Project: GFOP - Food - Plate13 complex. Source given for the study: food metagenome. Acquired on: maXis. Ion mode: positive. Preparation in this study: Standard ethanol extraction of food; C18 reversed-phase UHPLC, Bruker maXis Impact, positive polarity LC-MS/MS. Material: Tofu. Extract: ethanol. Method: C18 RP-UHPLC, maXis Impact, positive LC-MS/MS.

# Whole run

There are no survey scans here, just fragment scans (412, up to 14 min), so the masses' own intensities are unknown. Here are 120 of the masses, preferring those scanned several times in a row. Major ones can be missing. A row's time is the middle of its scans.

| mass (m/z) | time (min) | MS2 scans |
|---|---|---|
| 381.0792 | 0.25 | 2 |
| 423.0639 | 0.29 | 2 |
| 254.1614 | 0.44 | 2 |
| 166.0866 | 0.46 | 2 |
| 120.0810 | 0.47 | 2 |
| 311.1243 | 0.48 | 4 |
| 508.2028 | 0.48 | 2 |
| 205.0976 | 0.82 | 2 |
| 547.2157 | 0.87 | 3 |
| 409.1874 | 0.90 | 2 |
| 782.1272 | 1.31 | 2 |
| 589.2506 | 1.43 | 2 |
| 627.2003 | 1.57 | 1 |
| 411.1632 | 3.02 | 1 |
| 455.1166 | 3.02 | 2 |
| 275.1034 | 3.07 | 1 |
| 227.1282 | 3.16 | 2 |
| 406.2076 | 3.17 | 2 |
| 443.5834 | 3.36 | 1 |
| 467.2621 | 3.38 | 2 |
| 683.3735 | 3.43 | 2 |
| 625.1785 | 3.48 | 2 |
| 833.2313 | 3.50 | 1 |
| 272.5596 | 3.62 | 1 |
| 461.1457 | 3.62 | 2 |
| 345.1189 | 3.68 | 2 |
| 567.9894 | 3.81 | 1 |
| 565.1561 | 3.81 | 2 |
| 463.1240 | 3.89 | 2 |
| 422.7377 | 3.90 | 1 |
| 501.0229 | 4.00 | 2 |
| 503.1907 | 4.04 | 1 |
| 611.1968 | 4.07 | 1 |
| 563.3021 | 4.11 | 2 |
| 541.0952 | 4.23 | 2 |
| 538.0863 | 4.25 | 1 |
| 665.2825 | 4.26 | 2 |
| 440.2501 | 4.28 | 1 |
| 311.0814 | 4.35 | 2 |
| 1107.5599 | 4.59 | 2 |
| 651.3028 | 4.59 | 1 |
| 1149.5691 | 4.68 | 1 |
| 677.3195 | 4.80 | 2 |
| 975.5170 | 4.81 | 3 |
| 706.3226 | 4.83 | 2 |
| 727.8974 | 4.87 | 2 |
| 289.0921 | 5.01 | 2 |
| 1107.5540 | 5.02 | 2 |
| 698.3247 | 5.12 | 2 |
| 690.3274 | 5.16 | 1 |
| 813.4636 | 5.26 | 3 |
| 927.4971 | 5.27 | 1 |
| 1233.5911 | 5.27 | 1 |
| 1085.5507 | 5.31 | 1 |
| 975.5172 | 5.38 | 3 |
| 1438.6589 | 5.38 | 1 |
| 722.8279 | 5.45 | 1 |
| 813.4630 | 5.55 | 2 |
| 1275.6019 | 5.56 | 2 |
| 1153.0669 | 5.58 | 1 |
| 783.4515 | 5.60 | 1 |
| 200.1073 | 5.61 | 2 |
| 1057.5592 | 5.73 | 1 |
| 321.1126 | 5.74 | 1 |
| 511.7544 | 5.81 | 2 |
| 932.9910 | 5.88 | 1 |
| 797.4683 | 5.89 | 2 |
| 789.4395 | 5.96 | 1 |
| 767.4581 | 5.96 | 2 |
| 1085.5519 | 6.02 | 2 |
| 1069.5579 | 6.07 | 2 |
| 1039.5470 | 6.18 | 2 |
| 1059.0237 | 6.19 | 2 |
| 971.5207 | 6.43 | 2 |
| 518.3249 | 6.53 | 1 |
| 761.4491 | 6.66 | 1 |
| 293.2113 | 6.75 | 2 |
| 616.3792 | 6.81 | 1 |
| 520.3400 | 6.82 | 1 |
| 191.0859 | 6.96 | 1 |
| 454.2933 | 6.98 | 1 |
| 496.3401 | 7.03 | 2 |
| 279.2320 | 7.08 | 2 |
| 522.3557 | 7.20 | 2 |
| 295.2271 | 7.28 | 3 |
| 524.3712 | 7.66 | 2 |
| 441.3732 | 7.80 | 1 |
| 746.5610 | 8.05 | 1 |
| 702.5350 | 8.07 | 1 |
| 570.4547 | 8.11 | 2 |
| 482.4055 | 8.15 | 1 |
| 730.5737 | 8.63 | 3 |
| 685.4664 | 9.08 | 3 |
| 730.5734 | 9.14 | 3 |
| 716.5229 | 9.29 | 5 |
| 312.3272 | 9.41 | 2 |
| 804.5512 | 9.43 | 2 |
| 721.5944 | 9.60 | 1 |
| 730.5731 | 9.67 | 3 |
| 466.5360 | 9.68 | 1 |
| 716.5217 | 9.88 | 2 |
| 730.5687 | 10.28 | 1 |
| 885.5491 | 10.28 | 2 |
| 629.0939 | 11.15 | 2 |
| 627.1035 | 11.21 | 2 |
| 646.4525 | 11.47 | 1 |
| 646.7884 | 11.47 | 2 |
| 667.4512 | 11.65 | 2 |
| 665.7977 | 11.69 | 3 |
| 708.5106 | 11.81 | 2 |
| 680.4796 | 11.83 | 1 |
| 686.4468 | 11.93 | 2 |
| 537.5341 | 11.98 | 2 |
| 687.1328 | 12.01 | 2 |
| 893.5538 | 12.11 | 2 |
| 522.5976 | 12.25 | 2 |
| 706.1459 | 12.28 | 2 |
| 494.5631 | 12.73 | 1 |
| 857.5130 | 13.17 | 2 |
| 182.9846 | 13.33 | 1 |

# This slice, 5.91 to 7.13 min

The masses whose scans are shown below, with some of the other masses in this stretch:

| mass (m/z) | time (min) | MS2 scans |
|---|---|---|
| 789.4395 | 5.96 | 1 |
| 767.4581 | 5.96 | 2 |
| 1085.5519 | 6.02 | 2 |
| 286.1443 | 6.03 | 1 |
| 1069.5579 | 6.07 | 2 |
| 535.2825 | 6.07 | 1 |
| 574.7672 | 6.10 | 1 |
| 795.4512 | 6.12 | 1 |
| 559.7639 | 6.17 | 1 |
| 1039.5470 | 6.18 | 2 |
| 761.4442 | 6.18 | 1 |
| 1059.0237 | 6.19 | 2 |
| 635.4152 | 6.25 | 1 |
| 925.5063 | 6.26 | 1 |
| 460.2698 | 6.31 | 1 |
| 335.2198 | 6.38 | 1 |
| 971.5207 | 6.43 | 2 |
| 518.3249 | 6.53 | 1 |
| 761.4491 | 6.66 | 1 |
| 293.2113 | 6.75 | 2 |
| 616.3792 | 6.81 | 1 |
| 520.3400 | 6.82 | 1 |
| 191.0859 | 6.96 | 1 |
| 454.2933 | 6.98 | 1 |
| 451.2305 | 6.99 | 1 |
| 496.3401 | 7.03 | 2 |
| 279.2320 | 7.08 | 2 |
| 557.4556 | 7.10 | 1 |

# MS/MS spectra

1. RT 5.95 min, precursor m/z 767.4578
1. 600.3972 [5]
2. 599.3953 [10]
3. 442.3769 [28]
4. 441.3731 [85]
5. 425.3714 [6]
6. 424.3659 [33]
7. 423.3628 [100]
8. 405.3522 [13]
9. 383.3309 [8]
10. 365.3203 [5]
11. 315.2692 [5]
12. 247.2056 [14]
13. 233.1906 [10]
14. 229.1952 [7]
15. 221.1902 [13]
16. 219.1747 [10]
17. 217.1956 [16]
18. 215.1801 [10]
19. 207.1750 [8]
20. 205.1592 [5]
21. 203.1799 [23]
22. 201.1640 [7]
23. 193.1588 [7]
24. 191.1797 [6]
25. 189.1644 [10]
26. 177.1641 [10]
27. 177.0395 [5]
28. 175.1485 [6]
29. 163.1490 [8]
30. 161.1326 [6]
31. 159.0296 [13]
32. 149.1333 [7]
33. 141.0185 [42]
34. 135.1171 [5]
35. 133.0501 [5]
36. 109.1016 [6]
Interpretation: [M+H]+ of C41H66O13; probably Soyasaponin IV, CC1(C)CC(O)C2(C)CCC3(C)C(=CCC4C5(C)CCC(OC6OC(C(=O)O)C(O)C(O)C6OC6OCC(O)C(O)C6O)C(C)(CO)C5CCC43C)C2C1 or a near isomer. (p = 0.85).
Chance of each structure for C41H66O13 [M+H]+: Soyasaponin IV, CC1(C)CC(O)C2(C)CCC3(C)C(=CCC4C5(C)CCC(OC6OC(C(=O)O)C(O)C(O)C6OC6OCC(O)C(O)C6O)C(C)(CO)C5CCC43C)C2C1, p=0.31 | CC1(C)CC(O)C2(C)CCC3(C)C(=CCC4C5(C)CCC(OC6OC(C(=O)O)C(O)C(O)C6OC6OC(CO)C(O)C6O)C(C)(CO)C5CCC43C)C2C1, p=0.05 | not listed, p=0.64
Fragment ions: 599.3953 = C36H55O7+ | 441.3731 = C30H49O2+ | 423.3628 = C30H47O+ | 405.3522 = C30H45+ | 383.3309 = C27H43O+ | 365.3203 = C27H41+ | 315.2692 = C22H35O+ | 247.2056 = C17H27O+ | 233.1906 = C16H25O+ | 229.1952 = C17H25+ | 221.1902 = C15H25O+ | 219.1747 = C15H23O+ | 217.1956 = C16H25+ | 215.1801 = C16H23+ | 207.1750 = C14H23O+ | 205.1592 = C14H21O+ | 203.1799 = C15H23+ | 201.1640 = C15H21+ | 193.1588 = C13H21O+ | 191.1797 = C14H23+ | 189.1644 = C14H21+ | 177.1641 = C13H21+ | 177.0395 = C6H9O6+ | 175.1485 = C13H19+ | 163.1490 = C12H19+ | 161.1326 = C12H17+ | 159.0296 = C6H7O5+ | 149.1333 = C11H17+ | 141.0185 = C6H5O4+ | 135.1171 = C10H15+ | 133.0501 = C5H9O4+ | 109.1016 = C8H13+

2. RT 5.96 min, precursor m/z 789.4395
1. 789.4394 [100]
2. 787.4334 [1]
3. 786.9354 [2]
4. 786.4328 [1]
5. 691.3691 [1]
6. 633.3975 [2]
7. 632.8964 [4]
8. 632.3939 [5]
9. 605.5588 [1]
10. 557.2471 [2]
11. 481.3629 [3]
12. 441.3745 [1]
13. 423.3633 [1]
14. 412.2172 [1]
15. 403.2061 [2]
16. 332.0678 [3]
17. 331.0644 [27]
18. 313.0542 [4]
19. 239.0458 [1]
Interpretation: Comes out with scan 1, and together they fit one molecule, C41H66O13, as [M+H]+ there and [M+Na]+ here. [M+Na]+ of C41H66O13; probably Soyasaponin IV, CC1(C)CC(O)C2(C)CCC3(C)C(=CCC4C5(C)CCC(OC6OC(C(=O)O)C(O)C(O)C6OC6OCC(O)C(O)C6O)C(C)(CO)C5CCC43C)C2C1 or a near isomer. (p = 0.74).
Chance of each structure for C41H66O13 [M+Na]+: Soyasaponin IV, CC1(C)CC(O)C2(C)CCC3(C)C(=CCC4C5(C)CCC(OC6OC(C(=O)O)C(O)C(O)C6OC6OCC(O)C(O)C6O)C(C)(CO)C5CCC43C)C2C1, p=0.32 | CC1(C)CC(O)C2(C)CCC3(C)C(=CCC4C5(C)CCC(OC6OC(C(=O)O)C(O)C(O)C6OC6OC(CO)C(O)C6O)C(C)(CO)C5CCC43C)C2C1, p=0.04 | not listed, p=0.64
Fragment ions: 441.3745 = C30H49O2+ | 423.3633 = C30H47O+ | 331.0644 = C11H16NaO10+ | 313.0542 = C11H14NaO9+

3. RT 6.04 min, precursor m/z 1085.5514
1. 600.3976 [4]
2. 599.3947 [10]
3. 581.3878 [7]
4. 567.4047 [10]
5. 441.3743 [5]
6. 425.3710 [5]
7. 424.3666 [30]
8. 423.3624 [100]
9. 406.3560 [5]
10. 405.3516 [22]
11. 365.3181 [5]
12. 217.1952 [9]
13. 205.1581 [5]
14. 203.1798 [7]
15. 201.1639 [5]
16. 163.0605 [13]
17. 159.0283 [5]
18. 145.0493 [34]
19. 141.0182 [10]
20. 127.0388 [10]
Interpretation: [M+H]+ of C54H84O22; probably CC1=C(O)C(=O)CC(OC2CC(C)(C)CC3C4=CCC5C6(C)CCC(OC7OC(C(=O)O)C(O)C(O)C7OC7OC(CO)C(O)C(O)C7OC7OC(CO)C(O)C(O)C7O)C(C)(CO)C6CCC5(C)C4(C)CCC23C)O1 or a near isomer. (p = 0.70). Class: Prenol lipids.
Fragment ions: 599.3947 = C36H55O7+ | 441.3743 = C30H49O2+ | 423.3624 = C30H47O+ | 405.3516 = C30H45+ | 217.1952 = C16H25+ | 205.1581 = C14H21O+ | 203.1798 = C15H23+ | 201.1639 = C15H21+ | 163.0605 = C6H11O5+ | 159.0283 = C6H7O5+ | 145.0493 = C6H9O4+ | 141.0182 = C6H5O4+ | 127.0388 = C6H7O3+

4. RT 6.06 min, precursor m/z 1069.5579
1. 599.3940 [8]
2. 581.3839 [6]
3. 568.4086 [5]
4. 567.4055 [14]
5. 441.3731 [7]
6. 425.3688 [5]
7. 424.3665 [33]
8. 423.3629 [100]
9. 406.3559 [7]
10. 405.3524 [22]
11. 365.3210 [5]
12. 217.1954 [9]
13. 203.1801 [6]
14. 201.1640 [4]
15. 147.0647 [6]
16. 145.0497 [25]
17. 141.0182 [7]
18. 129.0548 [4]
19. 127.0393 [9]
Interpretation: [M+H]+ of C54H84O21; probably Soyasaponin bg, CC1=C(O)C(=O)CC(OC2CC(C)(C)CC3C4=CCC5C6(C)CCC(OC7OC(C(=O)O)C(O)C(O)C7OC7OC(CO)C(O)C(O)C7OC7OC(C)C(O)C(O)C7O)C(C)(CO)C6CCC5(C)C4(C)CCC23C)O1 or a near isomer. (p = 0.72).
Fragment ions: 599.3940 = C36H55O7+ | 441.3731 = C30H49O2+ | 423.3629 = C30H47O+ | 405.3524 = C30H45+ | 365.3210 = C27H41+ | 217.1954 = C16H25+ | 203.1801 = C15H23+ | 201.1640 = C15H21+ | 147.0647 = C6H11O4+ | 145.0497 = C6H9O4+ | 141.0182 = C6H5O4+ | 129.0548 = C6H9O3+ | 127.0393 = C6H7O3+

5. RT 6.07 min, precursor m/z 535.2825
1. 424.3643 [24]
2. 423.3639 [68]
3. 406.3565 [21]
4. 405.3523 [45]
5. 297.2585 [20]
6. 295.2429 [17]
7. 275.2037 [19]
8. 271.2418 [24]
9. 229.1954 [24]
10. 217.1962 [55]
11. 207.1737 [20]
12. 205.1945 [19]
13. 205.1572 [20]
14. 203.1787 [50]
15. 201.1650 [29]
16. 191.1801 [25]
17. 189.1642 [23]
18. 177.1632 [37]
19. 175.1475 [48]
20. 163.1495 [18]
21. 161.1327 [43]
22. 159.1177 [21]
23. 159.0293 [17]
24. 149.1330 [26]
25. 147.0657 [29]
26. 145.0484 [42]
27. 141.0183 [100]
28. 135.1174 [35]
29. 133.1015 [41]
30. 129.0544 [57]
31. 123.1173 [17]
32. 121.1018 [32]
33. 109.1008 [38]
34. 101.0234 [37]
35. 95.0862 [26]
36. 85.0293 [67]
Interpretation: By mass alone: 161.1327 C12H17+, 159.1177 C12H15+, 149.1330 C11H17+, 135.1174 C10H15+, 133.1015 C10H13+, 123.1173 C9H15+, 121.1018 C9H13+, 109.1008 C8H13+, 101.0234 C4H5O3+, 95.0862 C7H11+, 85.0293 C4H5O2+.

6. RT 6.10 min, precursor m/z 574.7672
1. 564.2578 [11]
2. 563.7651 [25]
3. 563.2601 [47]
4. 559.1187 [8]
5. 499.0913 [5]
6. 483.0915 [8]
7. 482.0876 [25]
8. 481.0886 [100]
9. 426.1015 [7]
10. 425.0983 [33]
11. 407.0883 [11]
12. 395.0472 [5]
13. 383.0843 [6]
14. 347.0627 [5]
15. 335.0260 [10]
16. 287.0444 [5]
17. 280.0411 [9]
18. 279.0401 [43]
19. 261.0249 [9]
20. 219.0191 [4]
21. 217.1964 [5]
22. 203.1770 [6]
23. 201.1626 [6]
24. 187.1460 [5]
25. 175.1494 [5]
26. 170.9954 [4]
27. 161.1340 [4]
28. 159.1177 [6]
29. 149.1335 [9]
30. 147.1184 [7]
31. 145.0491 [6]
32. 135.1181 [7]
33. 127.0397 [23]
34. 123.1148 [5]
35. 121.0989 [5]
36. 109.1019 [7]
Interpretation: By mass alone: 159.1177 C12H15+, 149.1335 C11H17+, 127.0397 C6H7O3+, 109.1019 C8H13+.

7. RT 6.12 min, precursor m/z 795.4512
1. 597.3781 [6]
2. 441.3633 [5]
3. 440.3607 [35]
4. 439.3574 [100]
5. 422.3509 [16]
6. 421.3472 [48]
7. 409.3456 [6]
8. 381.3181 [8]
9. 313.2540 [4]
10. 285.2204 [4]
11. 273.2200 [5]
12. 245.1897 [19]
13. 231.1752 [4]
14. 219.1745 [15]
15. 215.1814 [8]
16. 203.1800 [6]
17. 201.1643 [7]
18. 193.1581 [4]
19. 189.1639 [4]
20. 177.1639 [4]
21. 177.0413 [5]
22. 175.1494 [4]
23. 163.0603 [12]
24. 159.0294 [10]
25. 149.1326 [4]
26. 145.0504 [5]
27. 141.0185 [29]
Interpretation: [M+H]+ of C42H66O14; probably CC1(C)CC(=O)C2(C)CCC3(C)C(=CCC4C5(C)CCC(OC6OC(C(=O)O)C(O)C(O)C6OC6OC(CO)C(O)C(O)C6O)C(C)(CO)C5CCC43C)C2C1 or a near isomer. (p = 0.87).
Fragment ions: 597.3781 = C36H53O7+ | 439.3574 = C30H47O2+ | 421.3472 = C30H45O+ | 409.3456 = C29H45O+ | 313.2540 = C22H33O+ | 285.2204 = C20H29O+ | 245.1897 = C17H25O+ | 231.1752 = C16H23O+ | 219.1745 = C15H23O+ | 203.1800 = C15H23+ | 201.1643 = C15H21+ | 193.1581 = C13H21O+ | 189.1639 = C14H21+ | 177.1639 = C13H21+ | 163.0603 = C6H11O5+ | 159.0294 = C6H7O5+ | 149.1326 = C11H17+ | 145.0504 = C6H9O4+ | 141.0185 = C6H5O4+

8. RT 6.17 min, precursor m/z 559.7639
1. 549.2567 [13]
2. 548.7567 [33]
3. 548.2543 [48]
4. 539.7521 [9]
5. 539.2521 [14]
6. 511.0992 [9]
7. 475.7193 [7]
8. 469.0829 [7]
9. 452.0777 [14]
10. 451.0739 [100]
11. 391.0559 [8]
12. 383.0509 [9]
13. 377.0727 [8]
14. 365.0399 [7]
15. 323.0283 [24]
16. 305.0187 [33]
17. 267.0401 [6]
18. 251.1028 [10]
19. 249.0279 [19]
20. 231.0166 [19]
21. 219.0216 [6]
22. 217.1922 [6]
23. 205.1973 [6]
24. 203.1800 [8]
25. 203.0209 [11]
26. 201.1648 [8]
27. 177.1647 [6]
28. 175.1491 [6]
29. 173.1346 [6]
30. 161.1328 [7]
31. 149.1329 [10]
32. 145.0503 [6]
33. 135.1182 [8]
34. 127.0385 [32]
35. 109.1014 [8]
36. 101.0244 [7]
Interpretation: By mass alone: 161.1328 C12H17+, 149.1329 C11H17+, 109.1014 C8H13+.

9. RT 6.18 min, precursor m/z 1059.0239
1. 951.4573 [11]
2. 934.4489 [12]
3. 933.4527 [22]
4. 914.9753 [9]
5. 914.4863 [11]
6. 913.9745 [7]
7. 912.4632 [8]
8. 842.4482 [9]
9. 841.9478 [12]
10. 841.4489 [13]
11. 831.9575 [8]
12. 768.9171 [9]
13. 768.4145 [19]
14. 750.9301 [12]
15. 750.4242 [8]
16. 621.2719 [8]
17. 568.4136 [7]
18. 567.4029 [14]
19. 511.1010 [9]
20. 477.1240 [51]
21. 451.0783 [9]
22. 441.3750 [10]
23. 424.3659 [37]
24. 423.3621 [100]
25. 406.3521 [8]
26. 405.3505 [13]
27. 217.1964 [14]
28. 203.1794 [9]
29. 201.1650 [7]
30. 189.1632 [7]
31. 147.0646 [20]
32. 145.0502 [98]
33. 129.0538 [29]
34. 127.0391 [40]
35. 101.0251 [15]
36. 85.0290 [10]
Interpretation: By mass alone: 85.0290 C4H5O2+.

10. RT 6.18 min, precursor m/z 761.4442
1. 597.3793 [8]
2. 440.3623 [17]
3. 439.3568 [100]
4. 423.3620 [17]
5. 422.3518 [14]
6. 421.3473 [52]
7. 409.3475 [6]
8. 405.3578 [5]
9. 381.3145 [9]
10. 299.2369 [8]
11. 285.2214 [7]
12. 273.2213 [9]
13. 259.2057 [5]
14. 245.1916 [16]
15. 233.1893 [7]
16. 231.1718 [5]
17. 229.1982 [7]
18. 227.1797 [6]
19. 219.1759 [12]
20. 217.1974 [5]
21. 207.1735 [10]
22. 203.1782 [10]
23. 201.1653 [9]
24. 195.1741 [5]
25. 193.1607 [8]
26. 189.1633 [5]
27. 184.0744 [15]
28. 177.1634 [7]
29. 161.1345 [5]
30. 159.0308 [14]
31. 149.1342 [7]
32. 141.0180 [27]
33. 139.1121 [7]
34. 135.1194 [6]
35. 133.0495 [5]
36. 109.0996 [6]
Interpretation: Tentative composition C42H65O12+. (p = 0.87).
Fragment ions: 597.3793 = C36H53O7+ | 439.3568 = C30H47O2+ | 423.3620 = C30H47O+ | 421.3473 = C30H45O+ | 409.3475 = C29H45O+ | 405.3578 = C23H49O5+ | 381.3145 = C27H41O+ | 299.2369 = C21H31O+ | 285.2214 = C20H29O+ | 273.2213 = C19H29O+ | 259.2057 = C18H27O+ | 245.1916 = C17H25O+ | 233.1893 = C16H25O+ | 227.1797 = C17H23+ | 195.1741 = C13H23O+ | 189.1633 = C14H21+ | 177.1634 = C13H21+ | 141.0180 = C6H5O4+ | 139.1121 = C9H15O+ | 133.0495 = C5H9O4+

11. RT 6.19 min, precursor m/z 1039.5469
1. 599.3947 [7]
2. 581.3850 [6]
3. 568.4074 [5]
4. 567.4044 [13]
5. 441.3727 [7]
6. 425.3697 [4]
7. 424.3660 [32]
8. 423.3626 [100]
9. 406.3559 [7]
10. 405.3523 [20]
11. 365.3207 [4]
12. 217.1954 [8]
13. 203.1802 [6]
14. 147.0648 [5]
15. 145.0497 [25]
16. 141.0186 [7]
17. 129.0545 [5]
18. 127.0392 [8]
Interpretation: [M+H]+ of C53H82O20; probably 3-Rha(1-2)Ara(1-2)GluA-22-DDMP Soyasaponenol B (NMR), CC1=C(O)C(=O)CC(OC2CC(C)(C)CC3C4=CCC5C6(C)CCC(OC7OC(C(=O)O)C(O)C(O)C7OC7OCC(O)C(O)C7OC7OC(C)C(O)C(O)C7O)C(C)(CO)C6CCC5(C)C4(C)CCC23C)O1 or a near isomer. (p = 0.80). Class: Organooxygen compounds.
Fragment ions: 599.3947 = C36H55O7+ | 581.3850 = C36H53O6+ | 441.3727 = C30H49O2+ | 423.3626 = C30H47O+ | 405.3523 = C30H45+ | 365.3207 = C27H41+ | 217.1954 = C16H25+ | 203.1802 = C15H23+ | 147.0648 = C6H11O4+ | 145.0497 = C6H9O4+ | 141.0186 = C6H5O4+ | 129.0545 = C6H9O3+ | 127.0392 = C6H7O3+

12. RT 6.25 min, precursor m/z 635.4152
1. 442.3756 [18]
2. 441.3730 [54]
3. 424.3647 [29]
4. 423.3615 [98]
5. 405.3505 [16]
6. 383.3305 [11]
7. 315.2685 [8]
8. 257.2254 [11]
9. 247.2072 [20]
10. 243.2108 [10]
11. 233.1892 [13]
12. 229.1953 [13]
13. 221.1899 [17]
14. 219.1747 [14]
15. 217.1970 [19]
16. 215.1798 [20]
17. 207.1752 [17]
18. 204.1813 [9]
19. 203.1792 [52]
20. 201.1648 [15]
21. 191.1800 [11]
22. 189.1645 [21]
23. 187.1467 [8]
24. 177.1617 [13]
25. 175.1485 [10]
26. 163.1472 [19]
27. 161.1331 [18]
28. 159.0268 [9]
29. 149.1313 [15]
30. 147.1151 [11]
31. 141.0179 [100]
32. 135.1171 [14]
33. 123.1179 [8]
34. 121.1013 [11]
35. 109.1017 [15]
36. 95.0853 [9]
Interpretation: C36H59O9+; most likely C36H58O9 as [M+H]+. No structure assigned. (p = 0.85).
Chance of each structure for C36H58O9 [M+H]+: soyasapogenol B 3-O-beta-glucuronide, CC1(C)CC(O)C2(C)CCC3(C)C(=CCC4C5(C)CCC(OC6OC(C(=O)O)C(O)C(O)C6O)C(C)(CO)C5CCC43C)C2C1, p=0.17 | not listed, p=0.83
Fragment ions: 441.3730 = C30H49O2+ | 423.3615 = C30H47O+ | 405.3505 = C30H45+ | 383.3305 = C27H43O+ | 315.2685 = C22H35O+ | 257.2254 = C19H29+ | 247.2072 = C17H27O+ | 243.2108 = C18H27+ | 233.1892 = C16H25O+ | 229.1953 = C17H25+ | 221.1899 = C15H25O+ | 219.1747 = C15H23O+ | 215.1798 = C16H23+ | 207.1752 = C14H23O+ | 203.1792 = C15H23+ | 201.1648 = C15H21+ | 191.1800 = C14H23+ | 189.1645 = C14H21+ | 175.1485 = C13H19+ | 161.1331 = C12H17+ | 141.0179 = C6H5O4+ | 135.1171 = C10H15+ | 123.1179 = C9H15+ | 121.1013 = C9H13+ | 109.1017 = C8H13+ | 95.0853 = C7H11+

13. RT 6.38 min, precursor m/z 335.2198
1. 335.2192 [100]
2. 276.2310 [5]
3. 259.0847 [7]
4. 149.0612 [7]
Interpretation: Composition C18H32NaO4+; not identified further. This scan alone may not settle the call.

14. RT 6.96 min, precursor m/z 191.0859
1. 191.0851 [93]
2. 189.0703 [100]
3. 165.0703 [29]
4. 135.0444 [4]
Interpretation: Composition C15H11+; not identified further.

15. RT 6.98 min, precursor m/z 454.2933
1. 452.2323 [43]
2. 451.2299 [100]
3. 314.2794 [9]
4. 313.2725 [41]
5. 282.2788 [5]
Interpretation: Fragments are those of a lysophosphatidylethanolamine. Mass fits LPE 16:0, C21H44NO7P, as [M+H]+.
Fragment ions: 282.2788 = C18H36NO+

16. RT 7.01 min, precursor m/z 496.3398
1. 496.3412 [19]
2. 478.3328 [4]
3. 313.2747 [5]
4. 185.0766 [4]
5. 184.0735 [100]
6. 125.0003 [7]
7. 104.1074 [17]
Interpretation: [M+H]+ of LPC 16:0, C24H50NO7P (rule-based lipid annotation). Branching and the place of the chain on the backbone are not determined.
Fragment ions: 496.3412 = C24H51NO7P+ (precursor) | 313.2747 = C19H37O3+ | 184.0735 = C5H15NO4P+ | 125.0003 = C2H6O4P+ | 104.1074 = C5H14NO+

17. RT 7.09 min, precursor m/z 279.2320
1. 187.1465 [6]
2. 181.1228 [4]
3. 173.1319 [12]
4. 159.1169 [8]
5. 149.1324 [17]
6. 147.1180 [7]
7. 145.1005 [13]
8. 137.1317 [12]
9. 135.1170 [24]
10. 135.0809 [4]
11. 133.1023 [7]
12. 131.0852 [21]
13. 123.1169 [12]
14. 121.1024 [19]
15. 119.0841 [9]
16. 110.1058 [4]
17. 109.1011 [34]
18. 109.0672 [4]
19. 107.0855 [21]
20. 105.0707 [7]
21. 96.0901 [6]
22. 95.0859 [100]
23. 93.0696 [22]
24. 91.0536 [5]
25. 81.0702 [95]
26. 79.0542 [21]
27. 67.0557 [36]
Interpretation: Composition C18H31O2+; not identified further. (p = 1.00).
Fragment ions: 181.1228 = C11H17O2+ | 149.1324 = C11H17+ | 147.1180 = C11H15+ | 145.1005 = C11H13+ | 137.1317 = C10H17+ | 135.1170 = C10H15+ | 135.0809 = C9H11O+ | 133.1023 = C10H13+ | 131.0852 = C10H11+ | 123.1169 = C9H15+ | 109.1011 = C8H13+ | 107.0855 = C8H11+ | 105.0707 = C8H9+ | 95.0859 = C7H11+ | 93.0696 = C7H9+ | 91.0536 = C7H7+ | 81.0702 = C6H9+ | 79.0542 = C6H7+

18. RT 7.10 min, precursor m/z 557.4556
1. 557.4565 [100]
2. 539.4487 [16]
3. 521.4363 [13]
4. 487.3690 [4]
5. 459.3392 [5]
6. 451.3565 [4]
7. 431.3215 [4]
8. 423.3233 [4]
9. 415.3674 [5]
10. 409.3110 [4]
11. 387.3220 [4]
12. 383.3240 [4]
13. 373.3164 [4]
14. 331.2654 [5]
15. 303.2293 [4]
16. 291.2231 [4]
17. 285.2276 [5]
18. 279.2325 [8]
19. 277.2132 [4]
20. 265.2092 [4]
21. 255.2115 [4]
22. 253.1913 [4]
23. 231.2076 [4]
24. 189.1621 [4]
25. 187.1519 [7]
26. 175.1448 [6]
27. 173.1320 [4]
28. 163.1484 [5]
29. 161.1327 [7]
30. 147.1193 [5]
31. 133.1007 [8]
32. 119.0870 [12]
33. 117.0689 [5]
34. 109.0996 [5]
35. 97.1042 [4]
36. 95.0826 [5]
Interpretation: Tentative composition C36H61O4+.

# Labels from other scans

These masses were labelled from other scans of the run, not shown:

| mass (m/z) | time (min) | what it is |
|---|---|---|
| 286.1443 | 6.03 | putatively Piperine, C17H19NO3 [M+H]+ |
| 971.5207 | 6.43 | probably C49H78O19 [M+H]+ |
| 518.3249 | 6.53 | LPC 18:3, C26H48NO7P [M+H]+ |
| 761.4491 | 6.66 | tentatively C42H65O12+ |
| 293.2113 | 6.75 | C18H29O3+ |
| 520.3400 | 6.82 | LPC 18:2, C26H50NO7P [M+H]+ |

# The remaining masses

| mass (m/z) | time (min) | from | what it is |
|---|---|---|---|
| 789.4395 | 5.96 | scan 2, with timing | probably [M+Na]+ of the molecule that gives 767.4581 (likely Soyasaponin IV or an isomer) |
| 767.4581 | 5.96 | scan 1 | likely Soyasaponin IV or an isomer, C41H66O13 [M+H]+ |
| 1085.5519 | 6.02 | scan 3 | likely CC1=C(O)C(=O)CC(OC2CC(C)(C)CC3C4=CCC5C6(C)CCC(OC7OC(C(=O)O)C(O)C(O)C7OC7OC(CO)C(O)C(O)C7OC7OC(CO)C(O)C(O)C7O)C(C)(CO)C6CCC5(C)C4(C)CCC23C)O1 or an isomer, C54H84O22 [M+H]+ |
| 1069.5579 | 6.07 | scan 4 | likely Soyasaponin bg or an isomer, C54H84O21 [M+H]+ |
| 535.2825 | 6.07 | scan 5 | unlabelled |
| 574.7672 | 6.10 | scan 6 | unlabelled |
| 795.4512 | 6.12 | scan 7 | likely CC1(C)CC(=O)C2(C)CCC3(C)C(=CCC4C5(C)CCC(OC6OC(C(=O)O)C(O)C(O)C6OC6OC(CO)C(O)C(O)C6O)C(C)(CO)C5CCC43C)C2C1 or an isomer, C42H66O14 [M+H]+ |
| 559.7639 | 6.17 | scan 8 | unlabelled |
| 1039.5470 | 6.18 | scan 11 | likely 3-Rha(1-2)Ara(1-2)GluA-22-DDMP Soyasaponenol B (NMR) or an isomer, C53H82O20 [M+H]+ |
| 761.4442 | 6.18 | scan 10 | tentatively C42H65O12+ |
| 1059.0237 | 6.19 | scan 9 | unlabelled |
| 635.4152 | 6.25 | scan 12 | probably C36H58O9 [M+H]+ |
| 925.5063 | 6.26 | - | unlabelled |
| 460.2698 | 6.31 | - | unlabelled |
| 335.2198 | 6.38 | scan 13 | probably C18H32NaO4+ |
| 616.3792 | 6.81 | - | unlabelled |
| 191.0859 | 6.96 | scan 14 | probably C15H11+ |
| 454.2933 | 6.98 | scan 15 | LPE 16:0, C21H44NO7P [M+H]+ |
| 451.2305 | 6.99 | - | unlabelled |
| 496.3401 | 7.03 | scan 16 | LPC 16:0, C24H50NO7P [M+H]+ |
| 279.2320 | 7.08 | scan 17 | C18H31O2+ |
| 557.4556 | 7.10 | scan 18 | tentatively C36H61O4+ |

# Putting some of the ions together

- At 5.96 min, 2 masses probably come from one molecule, likely Soyasaponin IV or an isomer (C41H66O13): 767.4581 [M+H]+ and 789.4395 [M+Na]+.